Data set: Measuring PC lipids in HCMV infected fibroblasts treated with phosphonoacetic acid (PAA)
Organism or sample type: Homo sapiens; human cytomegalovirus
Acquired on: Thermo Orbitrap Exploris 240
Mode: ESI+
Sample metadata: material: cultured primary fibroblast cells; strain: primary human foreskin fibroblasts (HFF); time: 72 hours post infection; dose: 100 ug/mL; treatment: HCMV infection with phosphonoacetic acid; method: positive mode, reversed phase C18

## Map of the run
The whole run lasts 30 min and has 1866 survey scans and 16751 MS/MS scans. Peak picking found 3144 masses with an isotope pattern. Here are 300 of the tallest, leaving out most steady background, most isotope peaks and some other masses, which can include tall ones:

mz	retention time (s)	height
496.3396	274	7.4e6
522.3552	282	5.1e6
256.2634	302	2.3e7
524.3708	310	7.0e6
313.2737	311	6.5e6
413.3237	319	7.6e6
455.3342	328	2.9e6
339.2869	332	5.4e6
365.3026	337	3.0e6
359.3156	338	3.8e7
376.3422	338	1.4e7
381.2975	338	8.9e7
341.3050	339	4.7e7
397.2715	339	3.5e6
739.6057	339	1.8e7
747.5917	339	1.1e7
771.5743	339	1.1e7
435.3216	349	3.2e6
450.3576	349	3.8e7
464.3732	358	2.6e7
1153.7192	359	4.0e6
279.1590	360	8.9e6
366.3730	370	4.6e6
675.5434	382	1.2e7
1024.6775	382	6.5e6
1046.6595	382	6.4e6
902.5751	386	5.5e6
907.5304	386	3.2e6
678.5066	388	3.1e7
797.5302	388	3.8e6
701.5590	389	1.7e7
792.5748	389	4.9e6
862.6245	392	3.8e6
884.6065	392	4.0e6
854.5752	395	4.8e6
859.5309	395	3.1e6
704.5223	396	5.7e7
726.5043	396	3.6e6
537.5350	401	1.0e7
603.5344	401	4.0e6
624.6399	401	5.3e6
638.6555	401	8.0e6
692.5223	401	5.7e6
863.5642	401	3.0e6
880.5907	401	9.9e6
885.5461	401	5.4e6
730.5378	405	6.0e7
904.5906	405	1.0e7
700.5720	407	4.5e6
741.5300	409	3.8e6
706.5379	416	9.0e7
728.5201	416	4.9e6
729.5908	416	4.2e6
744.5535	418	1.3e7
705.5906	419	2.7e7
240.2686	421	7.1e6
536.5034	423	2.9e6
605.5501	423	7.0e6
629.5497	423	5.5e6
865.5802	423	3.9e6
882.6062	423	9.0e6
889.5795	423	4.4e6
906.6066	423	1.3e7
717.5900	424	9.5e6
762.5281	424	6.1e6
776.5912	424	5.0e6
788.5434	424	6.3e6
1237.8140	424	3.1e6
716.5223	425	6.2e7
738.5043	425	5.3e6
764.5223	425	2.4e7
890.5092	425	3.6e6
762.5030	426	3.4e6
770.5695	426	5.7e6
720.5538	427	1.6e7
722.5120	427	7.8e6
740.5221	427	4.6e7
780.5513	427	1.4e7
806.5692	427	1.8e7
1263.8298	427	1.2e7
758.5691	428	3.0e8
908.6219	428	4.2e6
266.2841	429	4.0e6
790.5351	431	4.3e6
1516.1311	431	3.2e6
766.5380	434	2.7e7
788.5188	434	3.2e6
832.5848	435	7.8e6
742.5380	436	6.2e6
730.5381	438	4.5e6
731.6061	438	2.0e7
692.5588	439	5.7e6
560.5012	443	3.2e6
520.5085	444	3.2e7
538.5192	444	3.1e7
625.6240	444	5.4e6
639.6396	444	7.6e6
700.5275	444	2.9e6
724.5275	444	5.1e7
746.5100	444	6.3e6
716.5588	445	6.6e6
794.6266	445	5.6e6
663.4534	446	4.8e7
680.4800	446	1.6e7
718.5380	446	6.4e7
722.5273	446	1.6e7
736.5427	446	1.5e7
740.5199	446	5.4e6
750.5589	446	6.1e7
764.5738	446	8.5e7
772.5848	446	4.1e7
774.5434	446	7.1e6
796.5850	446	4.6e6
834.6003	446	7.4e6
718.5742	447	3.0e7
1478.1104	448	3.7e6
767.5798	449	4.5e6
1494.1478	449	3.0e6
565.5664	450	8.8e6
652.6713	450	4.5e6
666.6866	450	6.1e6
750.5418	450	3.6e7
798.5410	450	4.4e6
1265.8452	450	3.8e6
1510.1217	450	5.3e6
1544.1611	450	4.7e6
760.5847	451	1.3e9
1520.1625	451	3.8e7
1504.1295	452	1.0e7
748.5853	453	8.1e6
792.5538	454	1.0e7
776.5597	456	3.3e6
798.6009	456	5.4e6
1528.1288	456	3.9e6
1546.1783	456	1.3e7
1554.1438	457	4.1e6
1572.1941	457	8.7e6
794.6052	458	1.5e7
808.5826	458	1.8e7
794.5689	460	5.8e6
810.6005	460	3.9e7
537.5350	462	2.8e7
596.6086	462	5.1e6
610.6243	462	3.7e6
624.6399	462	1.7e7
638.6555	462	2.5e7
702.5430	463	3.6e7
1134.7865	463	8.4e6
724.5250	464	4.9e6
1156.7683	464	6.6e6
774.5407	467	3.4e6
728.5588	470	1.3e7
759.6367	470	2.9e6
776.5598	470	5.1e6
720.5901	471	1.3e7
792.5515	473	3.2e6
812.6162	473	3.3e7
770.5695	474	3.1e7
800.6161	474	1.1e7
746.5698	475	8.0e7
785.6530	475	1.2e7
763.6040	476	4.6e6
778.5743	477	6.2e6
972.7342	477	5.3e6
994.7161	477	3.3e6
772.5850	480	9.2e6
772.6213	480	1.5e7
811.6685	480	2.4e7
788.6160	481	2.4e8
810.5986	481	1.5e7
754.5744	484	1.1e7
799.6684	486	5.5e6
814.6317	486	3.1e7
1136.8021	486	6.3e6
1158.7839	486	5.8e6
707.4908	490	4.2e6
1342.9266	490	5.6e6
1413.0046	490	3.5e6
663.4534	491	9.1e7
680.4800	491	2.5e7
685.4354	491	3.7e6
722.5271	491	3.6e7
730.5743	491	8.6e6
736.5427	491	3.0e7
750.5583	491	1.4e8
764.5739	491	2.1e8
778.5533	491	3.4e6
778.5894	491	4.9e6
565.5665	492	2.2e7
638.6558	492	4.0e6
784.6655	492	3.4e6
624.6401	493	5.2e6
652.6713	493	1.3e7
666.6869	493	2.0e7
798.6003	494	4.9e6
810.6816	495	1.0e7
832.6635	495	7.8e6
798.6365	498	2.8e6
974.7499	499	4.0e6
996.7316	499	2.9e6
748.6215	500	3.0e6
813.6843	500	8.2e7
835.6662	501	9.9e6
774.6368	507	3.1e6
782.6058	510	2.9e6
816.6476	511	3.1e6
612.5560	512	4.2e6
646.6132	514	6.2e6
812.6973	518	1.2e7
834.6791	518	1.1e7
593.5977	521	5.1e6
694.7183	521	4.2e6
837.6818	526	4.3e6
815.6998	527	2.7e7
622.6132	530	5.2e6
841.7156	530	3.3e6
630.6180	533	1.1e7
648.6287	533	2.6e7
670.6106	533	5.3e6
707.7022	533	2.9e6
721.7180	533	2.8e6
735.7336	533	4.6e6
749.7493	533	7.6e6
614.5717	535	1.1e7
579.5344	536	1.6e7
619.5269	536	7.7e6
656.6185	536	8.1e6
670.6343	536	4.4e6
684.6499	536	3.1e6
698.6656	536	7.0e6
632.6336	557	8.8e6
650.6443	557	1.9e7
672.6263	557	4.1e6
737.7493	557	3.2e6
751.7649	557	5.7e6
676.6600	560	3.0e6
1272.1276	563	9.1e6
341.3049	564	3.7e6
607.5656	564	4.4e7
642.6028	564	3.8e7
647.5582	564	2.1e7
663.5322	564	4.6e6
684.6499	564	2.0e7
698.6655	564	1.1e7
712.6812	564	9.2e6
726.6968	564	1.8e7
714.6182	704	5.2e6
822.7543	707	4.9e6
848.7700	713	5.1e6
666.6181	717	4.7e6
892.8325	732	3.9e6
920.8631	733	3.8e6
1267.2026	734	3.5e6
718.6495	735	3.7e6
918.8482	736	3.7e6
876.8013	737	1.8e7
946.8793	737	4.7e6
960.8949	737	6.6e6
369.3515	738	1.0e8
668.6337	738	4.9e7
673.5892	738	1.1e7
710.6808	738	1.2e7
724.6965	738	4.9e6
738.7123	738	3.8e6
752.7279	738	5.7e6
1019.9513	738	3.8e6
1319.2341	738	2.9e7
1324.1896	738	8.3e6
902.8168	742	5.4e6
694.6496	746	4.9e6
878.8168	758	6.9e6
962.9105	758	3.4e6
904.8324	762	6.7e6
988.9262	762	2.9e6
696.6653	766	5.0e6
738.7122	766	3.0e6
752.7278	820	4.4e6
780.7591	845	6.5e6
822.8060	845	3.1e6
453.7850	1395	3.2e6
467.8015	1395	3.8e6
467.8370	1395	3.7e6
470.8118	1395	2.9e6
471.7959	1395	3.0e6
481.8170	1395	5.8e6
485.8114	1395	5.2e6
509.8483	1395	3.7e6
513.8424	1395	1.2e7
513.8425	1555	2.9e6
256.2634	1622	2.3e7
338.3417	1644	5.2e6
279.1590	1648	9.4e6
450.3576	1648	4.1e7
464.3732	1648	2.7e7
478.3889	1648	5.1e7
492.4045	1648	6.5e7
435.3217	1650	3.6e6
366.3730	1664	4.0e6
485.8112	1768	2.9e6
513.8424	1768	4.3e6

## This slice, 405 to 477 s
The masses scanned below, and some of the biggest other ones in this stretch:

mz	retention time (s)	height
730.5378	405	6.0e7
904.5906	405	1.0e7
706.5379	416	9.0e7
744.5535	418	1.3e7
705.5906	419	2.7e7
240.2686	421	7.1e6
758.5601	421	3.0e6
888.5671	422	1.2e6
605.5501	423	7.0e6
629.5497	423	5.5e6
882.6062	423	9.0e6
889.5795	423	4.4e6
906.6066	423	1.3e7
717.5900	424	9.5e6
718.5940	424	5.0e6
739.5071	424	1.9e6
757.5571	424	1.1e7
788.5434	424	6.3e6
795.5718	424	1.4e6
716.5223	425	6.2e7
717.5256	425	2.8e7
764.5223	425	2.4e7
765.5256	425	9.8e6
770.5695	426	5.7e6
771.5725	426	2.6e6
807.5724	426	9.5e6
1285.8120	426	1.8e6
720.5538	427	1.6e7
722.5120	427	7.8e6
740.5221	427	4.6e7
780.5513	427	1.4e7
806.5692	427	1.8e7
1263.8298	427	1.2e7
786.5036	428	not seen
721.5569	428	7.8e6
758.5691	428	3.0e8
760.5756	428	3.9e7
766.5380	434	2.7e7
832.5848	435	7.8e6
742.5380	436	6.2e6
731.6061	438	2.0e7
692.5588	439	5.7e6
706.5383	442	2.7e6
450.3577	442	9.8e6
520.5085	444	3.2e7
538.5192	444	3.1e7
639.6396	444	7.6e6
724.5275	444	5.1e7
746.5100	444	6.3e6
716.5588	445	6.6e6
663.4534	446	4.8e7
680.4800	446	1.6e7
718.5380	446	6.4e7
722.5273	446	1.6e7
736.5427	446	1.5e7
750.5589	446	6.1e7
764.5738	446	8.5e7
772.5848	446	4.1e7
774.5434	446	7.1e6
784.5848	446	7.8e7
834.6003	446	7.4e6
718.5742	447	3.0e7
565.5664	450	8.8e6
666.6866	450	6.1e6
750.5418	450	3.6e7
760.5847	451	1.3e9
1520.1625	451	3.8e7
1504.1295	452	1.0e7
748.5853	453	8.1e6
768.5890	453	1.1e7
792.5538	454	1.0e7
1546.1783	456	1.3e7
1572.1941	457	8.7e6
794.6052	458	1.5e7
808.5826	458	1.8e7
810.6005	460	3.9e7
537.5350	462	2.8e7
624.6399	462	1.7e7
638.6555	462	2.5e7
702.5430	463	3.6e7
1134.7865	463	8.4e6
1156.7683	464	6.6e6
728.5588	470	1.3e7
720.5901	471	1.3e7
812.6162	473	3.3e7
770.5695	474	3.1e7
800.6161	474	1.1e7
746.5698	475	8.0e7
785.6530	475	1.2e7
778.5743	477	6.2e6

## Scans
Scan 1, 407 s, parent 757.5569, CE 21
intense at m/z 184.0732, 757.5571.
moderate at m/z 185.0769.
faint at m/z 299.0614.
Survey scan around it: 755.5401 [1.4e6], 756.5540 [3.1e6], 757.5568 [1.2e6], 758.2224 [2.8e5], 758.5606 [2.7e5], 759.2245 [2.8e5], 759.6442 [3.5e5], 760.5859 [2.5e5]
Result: Likely the lipid PC 34:3 (C42H78NO8P, [M+H]+). The selected precursor is its M+1 isotope peak.

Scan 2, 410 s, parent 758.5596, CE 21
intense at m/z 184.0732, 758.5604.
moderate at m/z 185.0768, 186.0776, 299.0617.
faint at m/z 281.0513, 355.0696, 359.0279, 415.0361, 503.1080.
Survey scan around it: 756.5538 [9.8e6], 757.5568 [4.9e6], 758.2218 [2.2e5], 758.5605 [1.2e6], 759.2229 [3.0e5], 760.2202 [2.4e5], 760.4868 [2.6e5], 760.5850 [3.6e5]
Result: Likely the lipid PC 34:3 (C42H78NO8P, [M+H]+). The selected precursor is its M+2 isotope peak.

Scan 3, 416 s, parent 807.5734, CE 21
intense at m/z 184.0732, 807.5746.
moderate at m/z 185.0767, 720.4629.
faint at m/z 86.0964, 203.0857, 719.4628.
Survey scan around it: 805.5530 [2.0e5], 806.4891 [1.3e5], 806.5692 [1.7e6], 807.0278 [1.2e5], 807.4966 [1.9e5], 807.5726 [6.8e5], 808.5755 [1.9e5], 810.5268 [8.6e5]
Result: Lipid PC 38:6 (C46H80NO8P, [M+H]+); chains and positions are not fixed. The selected precursor is its M+1 isotope peak.

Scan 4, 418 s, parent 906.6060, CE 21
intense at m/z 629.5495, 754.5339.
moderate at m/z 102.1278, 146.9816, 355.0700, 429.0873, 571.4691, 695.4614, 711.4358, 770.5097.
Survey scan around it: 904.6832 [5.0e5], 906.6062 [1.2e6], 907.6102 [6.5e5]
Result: Ion C47H89NO13P+, likely [M+NH4]+ of C47H85O13P; structure open. Class: Glycerophospholipids.
Assigned peaks:
- m/z 770.5097 C42H75O10P+•
- m/z 695.4614 C38H65NO10+•
- m/z 629.5495 C41H73O4+

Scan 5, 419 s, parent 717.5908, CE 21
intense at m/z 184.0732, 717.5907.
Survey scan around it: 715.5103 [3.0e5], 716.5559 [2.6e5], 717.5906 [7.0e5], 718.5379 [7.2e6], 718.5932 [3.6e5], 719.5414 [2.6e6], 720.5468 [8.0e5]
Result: Ion C40H82N2O6P+, likely [M+H]+ of C40H81N2O6P; structure open. Class: Sphingolipids.
Assigned peaks:
- m/z 717.5907 C40H82N2O6P+ (precursor)
- m/z 184.0732 C5H15NO4P+

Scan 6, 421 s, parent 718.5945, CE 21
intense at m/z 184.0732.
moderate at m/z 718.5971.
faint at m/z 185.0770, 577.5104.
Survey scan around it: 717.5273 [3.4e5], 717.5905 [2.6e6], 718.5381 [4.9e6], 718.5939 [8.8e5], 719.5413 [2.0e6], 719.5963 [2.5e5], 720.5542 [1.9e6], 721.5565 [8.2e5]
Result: Lipid SM 35:1;O2 (C40H81N2O6P, [M+H]+); chains and positions are not fixed. The selected precursor is its M+1 isotope peak. The spectrum may be mixed.

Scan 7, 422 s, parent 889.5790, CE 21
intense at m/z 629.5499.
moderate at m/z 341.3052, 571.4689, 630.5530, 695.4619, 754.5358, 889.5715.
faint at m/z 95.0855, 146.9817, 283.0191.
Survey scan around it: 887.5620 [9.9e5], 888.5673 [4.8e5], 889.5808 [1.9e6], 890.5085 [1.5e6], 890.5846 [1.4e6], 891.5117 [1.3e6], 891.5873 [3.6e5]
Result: Comes out with scan 4, and together they fit one molecule, C47H85O13P, as [M+NH4]+ there and [M+H]+ here. A weak lead: PI 38:3, C47H85O13P, [M+H]+.
Assigned peaks:
- m/z 889.5715 C47H86O13P+ (precursor)
- m/z 629.5499 C41H73O4+
- m/z 341.3052 C21H41O3+

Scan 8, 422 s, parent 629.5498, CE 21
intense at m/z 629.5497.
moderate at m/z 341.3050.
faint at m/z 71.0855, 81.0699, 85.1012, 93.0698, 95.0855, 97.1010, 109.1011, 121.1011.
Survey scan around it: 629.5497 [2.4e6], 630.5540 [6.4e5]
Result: Comes out with scan 7, which has this ion among its fragments, so it may be a piece formed before the scan. Going by this scan only: Best ion formula, uncertain: C41H73O4+.
Assigned peaks:
- m/z 629.5497 C41H73O4+ (precursor)
- m/z 341.3050 C21H41O3+
- m/z 121.1011 C9H13+
- m/z 109.1011 C8H13+
- m/z 97.1010 C7H13+
- m/z 95.0855 C7H11+
- m/z 93.0698 C7H9+
- m/z 85.1012 C6H13+
- m/z 81.0699 C6H9+
- m/z 71.0855 C5H11+

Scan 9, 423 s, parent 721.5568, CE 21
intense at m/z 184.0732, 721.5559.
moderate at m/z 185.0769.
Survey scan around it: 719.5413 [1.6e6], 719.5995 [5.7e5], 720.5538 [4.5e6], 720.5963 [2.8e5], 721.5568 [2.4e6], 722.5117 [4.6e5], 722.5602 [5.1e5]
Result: Lipid PC 31:0 (C39H78NO8P, [M+H]+); chains and positions are not fixed. The selected precursor is its M+1 isotope peak.

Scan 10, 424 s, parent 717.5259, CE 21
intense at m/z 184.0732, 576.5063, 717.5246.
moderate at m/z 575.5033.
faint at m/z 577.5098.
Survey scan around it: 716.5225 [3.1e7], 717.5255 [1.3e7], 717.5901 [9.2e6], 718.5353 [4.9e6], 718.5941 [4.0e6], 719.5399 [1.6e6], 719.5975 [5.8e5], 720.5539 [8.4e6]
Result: Ion formula C39H75NO8P+; adduct and structure open. The selected precursor is its M+1 isotope peak.

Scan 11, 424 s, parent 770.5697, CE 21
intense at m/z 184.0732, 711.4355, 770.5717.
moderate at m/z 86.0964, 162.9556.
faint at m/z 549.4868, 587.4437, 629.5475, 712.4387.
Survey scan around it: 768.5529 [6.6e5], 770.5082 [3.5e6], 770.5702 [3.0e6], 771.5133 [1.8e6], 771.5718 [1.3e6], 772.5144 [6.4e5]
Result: Best ion formula, uncertain: C43H81NO8P+. The spectrum may be mixed.
Assigned peaks:
- m/z 770.5717 C43H81NO8P+ (precursor)
- m/z 184.0732 C5H15NO4P+
- m/z 86.0964 C5H12N+

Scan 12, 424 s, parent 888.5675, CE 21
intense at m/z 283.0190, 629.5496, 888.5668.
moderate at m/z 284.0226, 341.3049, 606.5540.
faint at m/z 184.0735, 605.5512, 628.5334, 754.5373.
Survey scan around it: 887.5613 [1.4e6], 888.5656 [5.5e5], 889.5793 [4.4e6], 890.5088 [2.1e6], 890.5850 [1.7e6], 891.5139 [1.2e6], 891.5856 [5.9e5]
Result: Likely the lipid PI 36:1 (C45H85O13P, [M+Na]+). The selected precursor is its M+1 isotope peak.

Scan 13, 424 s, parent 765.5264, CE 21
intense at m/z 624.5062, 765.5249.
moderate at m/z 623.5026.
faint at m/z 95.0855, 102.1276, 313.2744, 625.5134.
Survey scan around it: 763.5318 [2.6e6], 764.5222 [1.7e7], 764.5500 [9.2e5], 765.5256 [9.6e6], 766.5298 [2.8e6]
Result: Ion formula C43H75NO8P+; adduct and structure open. The selected precursor is its M+1 isotope peak.

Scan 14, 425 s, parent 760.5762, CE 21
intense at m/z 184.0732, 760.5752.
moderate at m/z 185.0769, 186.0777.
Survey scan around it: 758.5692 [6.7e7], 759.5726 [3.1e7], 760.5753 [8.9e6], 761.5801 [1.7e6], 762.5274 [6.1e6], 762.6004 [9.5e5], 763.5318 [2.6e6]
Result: Likely the lipid PC 34:2 (C42H80NO8P, [M+H]+). The selected precursor is its M+2 isotope peak.

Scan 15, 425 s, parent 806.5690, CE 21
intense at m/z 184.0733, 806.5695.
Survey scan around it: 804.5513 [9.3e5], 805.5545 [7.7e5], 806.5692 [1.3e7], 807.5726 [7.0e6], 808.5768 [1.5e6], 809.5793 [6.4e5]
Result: Ion C46H81NO8P+, likely [M+H]+ of C46H80NO8P; structure open. Class: Glycerophospholipids.
Assigned peaks:
- m/z 806.5695 C46H81NO8P+ (precursor)
- m/z 184.0733 C5H15NO4P+

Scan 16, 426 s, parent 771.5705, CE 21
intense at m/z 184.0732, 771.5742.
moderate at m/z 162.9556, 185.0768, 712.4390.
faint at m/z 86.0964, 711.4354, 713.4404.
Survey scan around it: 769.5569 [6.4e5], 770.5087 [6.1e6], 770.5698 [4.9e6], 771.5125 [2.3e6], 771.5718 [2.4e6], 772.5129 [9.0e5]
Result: Best ion formula, uncertain: C43H81NO8P+.

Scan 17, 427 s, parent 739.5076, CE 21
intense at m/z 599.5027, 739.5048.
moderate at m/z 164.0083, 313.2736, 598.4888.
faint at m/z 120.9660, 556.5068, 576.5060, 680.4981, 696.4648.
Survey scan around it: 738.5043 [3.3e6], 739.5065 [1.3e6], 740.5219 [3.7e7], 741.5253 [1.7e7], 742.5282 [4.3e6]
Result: Likely the lipid PE 34:2 (C39H74NO8P, [M+Na]+). The selected precursor is its M+1 isotope peak.

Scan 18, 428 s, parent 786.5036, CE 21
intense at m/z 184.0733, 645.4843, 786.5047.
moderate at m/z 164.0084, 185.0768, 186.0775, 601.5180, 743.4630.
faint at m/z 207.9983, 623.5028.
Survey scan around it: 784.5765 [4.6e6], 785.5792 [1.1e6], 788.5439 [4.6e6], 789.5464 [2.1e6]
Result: Ion formula C43H74NNaO8P+; adduct and structure open. A better scan would help confirm this.
Assigned peaks:
- m/z 786.5047 C43H74NNaO8P+ (precursor)
- m/z 743.4630 C41H69NaO8P+ (loss of C2H5N)
- m/z 645.4843 C41H66NaO4+
- m/z 623.5028 C41H67O4+
- m/z 207.9983 C3H8NNaO6P+
- m/z 164.0084 C2H8NNaO4P+

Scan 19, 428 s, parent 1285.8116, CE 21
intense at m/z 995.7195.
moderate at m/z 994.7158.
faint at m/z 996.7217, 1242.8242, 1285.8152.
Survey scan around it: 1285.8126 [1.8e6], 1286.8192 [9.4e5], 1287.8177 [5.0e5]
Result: Ion C65H118N2NaO21+, likely [M+Na]+ of C65H118N2O21; structure open. Class: Sphingolipids.
Assigned peaks:
- m/z 1285.8152 C65H118N2NaO21+ (precursor)
- m/z 995.7195 C51H104NaO16+
Structure candidates for C65H118N2O21 [M+Na]+, most likely first:
- GM3 d18:1/24:1, CCCCCCCCC=CCCCCCCCCCCCCCC(=O)NC(COC1OC(CO)C(OC2OC(CO)C(O)C(OC3(C(=O)O)CC(O)C(NC(C)=O)C(C(O)C(O)CO)O3)C2O)C(O)C1O)C(O)C=CCCCCCCCCCCCCC (0.14)
- CCCCCC=CC=CCCCCCCCCC(=O)NC(COC1OC(CO)C(OC2OC(CO)C(O)C(OC3(C(=O)O)CC(O)C(NC(C)=O)C(C(O)C(O)CO)O3)C2O)C(O)C1O)C(O)CCCCCCCCCCCCCCCCCCCCC (0.05)
- CCCCCC=CC=CCCCCCCCCCCCCC(=O)NC(COC1OC(CO)C(OC2OC(CO)C(O)C(OC3(C(=O)O)CC(O)C(NC(C)=O)C(C(O)C(O)CO)O3)C2O)C(O)C1O)C(O)CCCCCCCCCCCCCCCCC (0.04)
- not listed (0.77)

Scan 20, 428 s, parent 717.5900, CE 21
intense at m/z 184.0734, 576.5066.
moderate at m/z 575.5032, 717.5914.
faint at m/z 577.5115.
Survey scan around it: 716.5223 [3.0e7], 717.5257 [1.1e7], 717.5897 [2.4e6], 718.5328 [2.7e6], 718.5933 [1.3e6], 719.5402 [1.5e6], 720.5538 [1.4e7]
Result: Ion formula C40H82N2O6P+; adduct and structure open. The spectrum may be mixed.

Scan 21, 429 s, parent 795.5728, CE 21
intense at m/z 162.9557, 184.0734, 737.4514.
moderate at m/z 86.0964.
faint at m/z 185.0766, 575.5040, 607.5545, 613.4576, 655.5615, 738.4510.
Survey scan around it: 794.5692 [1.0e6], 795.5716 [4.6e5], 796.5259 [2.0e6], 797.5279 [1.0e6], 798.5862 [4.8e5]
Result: Ion formula C45H81NO8P+; adduct and structure open. The selected precursor is its M+1 isotope peak.

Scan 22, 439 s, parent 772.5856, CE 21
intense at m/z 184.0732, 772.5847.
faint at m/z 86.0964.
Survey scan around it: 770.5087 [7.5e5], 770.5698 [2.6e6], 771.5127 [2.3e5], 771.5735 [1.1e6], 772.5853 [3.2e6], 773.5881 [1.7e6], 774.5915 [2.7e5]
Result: Ion C43H83NO8P+, likely [M+H]+ of C43H82NO8P; structure open. Class: Glycerophospholipids.
Assigned peaks:
- m/z 772.5847 C43H83NO8P+ (precursor)
- m/z 184.0732 C5H15NO4P+

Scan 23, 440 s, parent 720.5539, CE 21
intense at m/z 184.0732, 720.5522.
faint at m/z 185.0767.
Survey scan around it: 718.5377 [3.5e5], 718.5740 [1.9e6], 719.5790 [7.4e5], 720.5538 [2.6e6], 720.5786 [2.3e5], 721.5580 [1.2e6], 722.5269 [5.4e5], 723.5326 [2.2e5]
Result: Lipid PC 31:0 (C39H78NO8P, [M+H]+); chains and positions are not fixed.
Assigned peaks:
- m/z 720.5522 C39H79NO8P+ (precursor)
- m/z 184.0732 C5H15NO4P+

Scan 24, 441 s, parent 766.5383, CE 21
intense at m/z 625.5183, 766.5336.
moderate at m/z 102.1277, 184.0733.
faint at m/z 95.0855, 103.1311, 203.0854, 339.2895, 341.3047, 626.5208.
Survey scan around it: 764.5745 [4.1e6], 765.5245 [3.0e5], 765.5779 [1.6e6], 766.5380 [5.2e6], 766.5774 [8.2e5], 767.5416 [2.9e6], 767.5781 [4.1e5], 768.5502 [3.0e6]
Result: Ion formula C43H77NO8P+; adduct and structure open.
Assigned peaks:
- m/z 766.5336 C43H77NO8P+ (precursor)
- m/z 625.5183 C41H69O4+
- m/z 341.3047 C21H41O3+
- m/z 339.2895 C21H39O3+
- m/z 184.0733 C5H15NO4P+
- m/z 102.1277 C6H16N+

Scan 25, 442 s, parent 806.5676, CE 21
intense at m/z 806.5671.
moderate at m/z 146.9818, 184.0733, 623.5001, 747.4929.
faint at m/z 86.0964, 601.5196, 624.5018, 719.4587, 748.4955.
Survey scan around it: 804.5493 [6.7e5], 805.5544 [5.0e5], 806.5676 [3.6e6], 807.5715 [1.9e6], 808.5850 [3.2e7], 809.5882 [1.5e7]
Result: Ion formula C44H82NNaO8P+; adduct and structure open. Class: Glycerophospholipids.
Assigned peaks:
- m/z 806.5671 C44H82NNaO8P+ (precursor)
- m/z 747.4929 C41H73NaO8P+ (loss of C3H9N)
- m/z 601.5196 C39H69O4+
- m/z 146.9818 C2H5NaO4P+
- m/z 86.0964 C5H12N+

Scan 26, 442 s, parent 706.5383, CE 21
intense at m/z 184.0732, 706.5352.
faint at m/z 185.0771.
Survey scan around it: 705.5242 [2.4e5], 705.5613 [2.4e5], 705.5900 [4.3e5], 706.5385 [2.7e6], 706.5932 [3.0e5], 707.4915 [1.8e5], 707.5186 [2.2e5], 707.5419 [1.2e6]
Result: Ion C38H77NO8P+, likely [M+H]+ of C38H76NO8P; structure open. Class: Glycerophospholipids.
Assigned peaks:
- m/z 706.5352 C38H77NO8P+ (precursor)
- m/z 184.0732 C5H15NO4P+

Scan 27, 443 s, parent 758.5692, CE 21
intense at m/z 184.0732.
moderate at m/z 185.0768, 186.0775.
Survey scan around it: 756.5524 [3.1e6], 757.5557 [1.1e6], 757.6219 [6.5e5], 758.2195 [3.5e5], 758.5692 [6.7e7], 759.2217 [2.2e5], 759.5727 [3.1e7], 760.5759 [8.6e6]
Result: Lipid PC 34:2 (C42H80NO8P, [M+H]+); chains and positions are not fixed.
Assigned peaks:
- m/z 184.0732 C5H15NO4P+

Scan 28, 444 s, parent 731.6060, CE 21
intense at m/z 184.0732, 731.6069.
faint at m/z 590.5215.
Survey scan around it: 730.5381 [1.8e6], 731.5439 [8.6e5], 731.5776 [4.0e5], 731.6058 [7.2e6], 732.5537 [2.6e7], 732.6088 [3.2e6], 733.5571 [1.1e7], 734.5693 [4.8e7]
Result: Ion formula C41H84N2O6P+; adduct and structure open. Class: Sphingolipids.
Assigned peaks:
- m/z 731.6069 C41H84N2O6P+ (precursor)
- m/z 184.0732 C5H15NO4P+

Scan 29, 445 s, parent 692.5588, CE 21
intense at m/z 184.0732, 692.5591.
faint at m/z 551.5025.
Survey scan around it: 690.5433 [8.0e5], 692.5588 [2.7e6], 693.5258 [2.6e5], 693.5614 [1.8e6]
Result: Lipid PC O-30:0 (C38H78NO7P, [M+H]+); chains and positions are not fixed.
Assigned peaks:
- m/z 692.5591 C38H79NO7P+ (precursor)
- m/z 184.0732 C5H15NO4P+

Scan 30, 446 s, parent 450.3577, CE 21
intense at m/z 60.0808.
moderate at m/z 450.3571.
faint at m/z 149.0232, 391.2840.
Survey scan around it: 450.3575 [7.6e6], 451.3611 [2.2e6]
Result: Ion formula C27H48NO4+; adduct and structure open.
Assigned peaks:
- m/z 450.3571 C27H48NO4+ (precursor)
- m/z 391.2840 C24H39O4+ (loss of C3H9N)
- m/z 149.0232 C8H5O3+
- m/z 60.0808 C3H10N+

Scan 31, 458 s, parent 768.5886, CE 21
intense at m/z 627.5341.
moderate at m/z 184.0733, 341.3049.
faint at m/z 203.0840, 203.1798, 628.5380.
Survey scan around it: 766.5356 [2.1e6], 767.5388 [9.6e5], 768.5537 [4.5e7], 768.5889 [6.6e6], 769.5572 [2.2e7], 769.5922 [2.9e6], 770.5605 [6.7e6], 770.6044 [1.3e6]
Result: Best ion formula, uncertain: C44H83NO7P+. Class: Glycerophospholipids. A better scan would help confirm this. The spectrum may be mixed.
Assigned peaks:
- m/z 627.5341 C41H71O4+
- m/z 341.3049 C21H41O3+
- m/z 184.0733 C5H15NO4P+

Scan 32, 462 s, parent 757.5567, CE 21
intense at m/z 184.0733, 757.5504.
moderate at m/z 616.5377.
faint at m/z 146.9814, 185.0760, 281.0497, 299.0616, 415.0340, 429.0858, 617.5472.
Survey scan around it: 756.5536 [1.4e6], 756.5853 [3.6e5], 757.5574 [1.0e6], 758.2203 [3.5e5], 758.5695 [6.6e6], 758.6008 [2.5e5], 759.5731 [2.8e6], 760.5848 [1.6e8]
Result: Ion formula C42H79NO8P+; adduct and structure open. Class: Glycerophospholipids. The selected precursor is its M+1 isotope peak.

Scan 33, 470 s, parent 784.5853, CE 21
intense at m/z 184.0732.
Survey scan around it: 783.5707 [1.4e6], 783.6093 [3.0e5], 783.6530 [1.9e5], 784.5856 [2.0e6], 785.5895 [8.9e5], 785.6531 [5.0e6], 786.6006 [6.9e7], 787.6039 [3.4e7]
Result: Ion C44H83NO8P+, likely [M+H]+ of C44H82NO8P; structure open.
Assigned peaks:
- m/z 184.0732 C5H15NO4P+

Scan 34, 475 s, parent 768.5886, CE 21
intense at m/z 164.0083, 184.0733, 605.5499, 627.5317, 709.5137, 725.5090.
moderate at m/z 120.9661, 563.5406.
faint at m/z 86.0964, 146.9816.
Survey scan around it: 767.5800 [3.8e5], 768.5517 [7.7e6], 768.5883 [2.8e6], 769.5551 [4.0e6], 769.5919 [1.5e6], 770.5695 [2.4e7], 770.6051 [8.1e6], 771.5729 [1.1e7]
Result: Best ion formula, uncertain: C44H83NO7P+. A better scan would help confirm this. The spectrum may be mixed.

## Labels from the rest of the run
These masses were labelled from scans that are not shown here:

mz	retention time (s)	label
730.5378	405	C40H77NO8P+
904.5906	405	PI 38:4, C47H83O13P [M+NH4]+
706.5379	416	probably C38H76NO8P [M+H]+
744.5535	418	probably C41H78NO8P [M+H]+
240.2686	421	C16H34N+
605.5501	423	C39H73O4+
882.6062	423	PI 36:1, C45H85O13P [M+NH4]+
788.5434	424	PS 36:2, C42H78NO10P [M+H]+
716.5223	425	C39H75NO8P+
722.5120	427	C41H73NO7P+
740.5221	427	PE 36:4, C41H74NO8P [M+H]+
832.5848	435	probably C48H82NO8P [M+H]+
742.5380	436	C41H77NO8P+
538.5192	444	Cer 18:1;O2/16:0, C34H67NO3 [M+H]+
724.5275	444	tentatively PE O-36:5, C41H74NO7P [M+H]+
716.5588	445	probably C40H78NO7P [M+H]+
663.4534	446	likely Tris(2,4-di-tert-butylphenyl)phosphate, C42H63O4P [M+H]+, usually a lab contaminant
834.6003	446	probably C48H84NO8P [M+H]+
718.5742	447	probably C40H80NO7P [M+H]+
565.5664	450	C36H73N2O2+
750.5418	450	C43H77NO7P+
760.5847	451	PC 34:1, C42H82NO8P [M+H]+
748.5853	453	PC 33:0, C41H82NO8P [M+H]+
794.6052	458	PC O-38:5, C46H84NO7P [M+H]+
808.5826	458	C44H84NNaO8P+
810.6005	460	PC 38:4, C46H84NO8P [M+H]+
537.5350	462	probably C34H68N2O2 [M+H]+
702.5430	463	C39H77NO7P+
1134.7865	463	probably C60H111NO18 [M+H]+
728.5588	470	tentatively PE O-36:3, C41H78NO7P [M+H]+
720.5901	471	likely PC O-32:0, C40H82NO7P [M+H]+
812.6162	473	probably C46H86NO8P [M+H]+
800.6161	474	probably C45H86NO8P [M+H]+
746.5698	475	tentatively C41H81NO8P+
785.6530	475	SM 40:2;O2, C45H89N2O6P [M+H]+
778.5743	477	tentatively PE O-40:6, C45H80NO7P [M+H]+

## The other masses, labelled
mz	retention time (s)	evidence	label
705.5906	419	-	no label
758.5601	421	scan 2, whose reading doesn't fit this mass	no label
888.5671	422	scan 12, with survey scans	probably an isotope peak of 887.5609
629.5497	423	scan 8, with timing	C41H73O4+, probably an in-source fragment of the molecule that gives 889.5795 (tentatively PI 38:3)
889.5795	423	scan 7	tentatively PI 38:3, C47H85O13P [M+H]+
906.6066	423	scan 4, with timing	probably [M+NH4]+ of the molecule that gives 889.5795 (tentatively PI 38:3)
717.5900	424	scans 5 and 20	probably C40H81N2O6P [M+H]+
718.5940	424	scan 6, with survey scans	probably an isotope peak of 717.5900
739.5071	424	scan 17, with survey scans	probably an isotope peak of 738.5043
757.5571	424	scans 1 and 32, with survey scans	probably an isotope peak of 756.5539
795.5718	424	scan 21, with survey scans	probably an isotope peak of 794.5693
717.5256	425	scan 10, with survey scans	probably an isotope peak of 716.5223
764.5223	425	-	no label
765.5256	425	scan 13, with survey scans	probably an isotope peak of 764.5223
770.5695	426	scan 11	tentatively C43H81NO8P+ (the spectrum may be mixed)
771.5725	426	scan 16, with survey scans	probably an isotope peak of 770.5695
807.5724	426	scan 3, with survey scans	probably an isotope peak of 806.5692
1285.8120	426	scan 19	probably C65H118N2O21 [M+Na]+
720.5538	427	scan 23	PC 31:0, C39H78NO8P [M+H]+
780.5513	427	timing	probably [M+Na]+ of the molecule that gives 758.5691 (PC 34:2)
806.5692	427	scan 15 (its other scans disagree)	probably C46H80NO8P [M+H]+
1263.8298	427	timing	probably [M+H]+ of the molecule that gives 1285.8120 (C65H118N2O21)
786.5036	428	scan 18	probably C43H74NNaO8P+ (not in the survey scan, so doubtful)
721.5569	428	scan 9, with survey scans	probably an isotope peak of 720.5538
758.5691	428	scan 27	PC 34:2, C42H80NO8P [M+H]+
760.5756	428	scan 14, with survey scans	probably an isotope peak of 758.5691
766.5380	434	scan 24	C43H77NO8P+
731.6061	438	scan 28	C41H84N2O6P+
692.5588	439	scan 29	PC O-30:0, C38H78NO7P [M+H]+
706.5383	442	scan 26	probably C38H76NO8P [M+H]+
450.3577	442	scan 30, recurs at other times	C27H48NO4+ (perhaps background, or a peak's tail)
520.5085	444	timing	probably [M+H-H2O]+ of the molecule that gives 538.5192 (Cer 18:1;O2/16:0)
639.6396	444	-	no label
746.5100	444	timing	probably [M+Na]+ of the molecule that gives 724.5275 (tentatively PE O-36:5)
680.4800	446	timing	probably [M+NH4]+ of the molecule that gives 663.4534 (likely Tris(2,4-di-tert-butylphenyl)phosphate), usually a lab contaminant
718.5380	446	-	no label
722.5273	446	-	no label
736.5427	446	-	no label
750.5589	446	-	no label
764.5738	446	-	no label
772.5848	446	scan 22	probably C43H82NO8P [M+H]+
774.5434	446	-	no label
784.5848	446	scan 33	probably C44H82NO8P [M+H]+
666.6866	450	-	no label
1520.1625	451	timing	probably [2M+H]+ of the molecule that gives 760.5847 (PC 34:1)
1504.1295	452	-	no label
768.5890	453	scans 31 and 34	tentatively C44H83NO7P+ (the spectrum may be mixed)
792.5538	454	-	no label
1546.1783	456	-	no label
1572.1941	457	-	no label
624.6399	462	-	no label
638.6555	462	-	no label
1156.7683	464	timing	probably [M+Na]+ of the molecule that gives 1134.7865 (C60H111NO18)
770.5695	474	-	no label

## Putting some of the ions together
- At 423 s, 3 masses probably come from one molecule, tentatively PI 38:3 (C47H85O13P): 889.5795 [M+H]+, 906.6066 [M+NH4]+ and 629.5497 fragment.
- At 426 s, 2 masses probably come from one molecule, C65H118N2O21: 1285.8120 [M+Na]+ and 1263.8298 [M+H]+.
- At 428 s, 2 masses probably come from one molecule, PC 34:2 (C42H80NO8P): 758.5691 [M+H]+ and 780.5513 [M+Na]+.
- At 444 s, 2 masses probably come from one molecule, Cer 18:1;O2/16:0 (C34H67NO3): 538.5192 [M+H]+ and 520.5085 [M+H-H2O]+.
- At 444 s, 2 masses probably come from one molecule, tentatively PE O-36:5 (C41H74NO7P): 724.5275 [M+H]+ and 746.5100 [M+Na]+.
- At 446 s, 2 masses probably come from one molecule, likely Tris(2,4-di-tert-butylphenyl)phosphate (C42H63O4P), usually a lab contaminant: 663.4534 [M+H]+ and 680.4800 [M+NH4]+.
- At 451 s, 2 masses probably come from one molecule, PC 34:1 (C42H82NO8P): 760.5847 [M+H]+ and 1520.1625 [2M+H]+.
- At 463 s, 2 masses probably come from one molecule, C60H111NO18: 1134.7865 [M+H]+ and 1156.7683 [M+Na]+.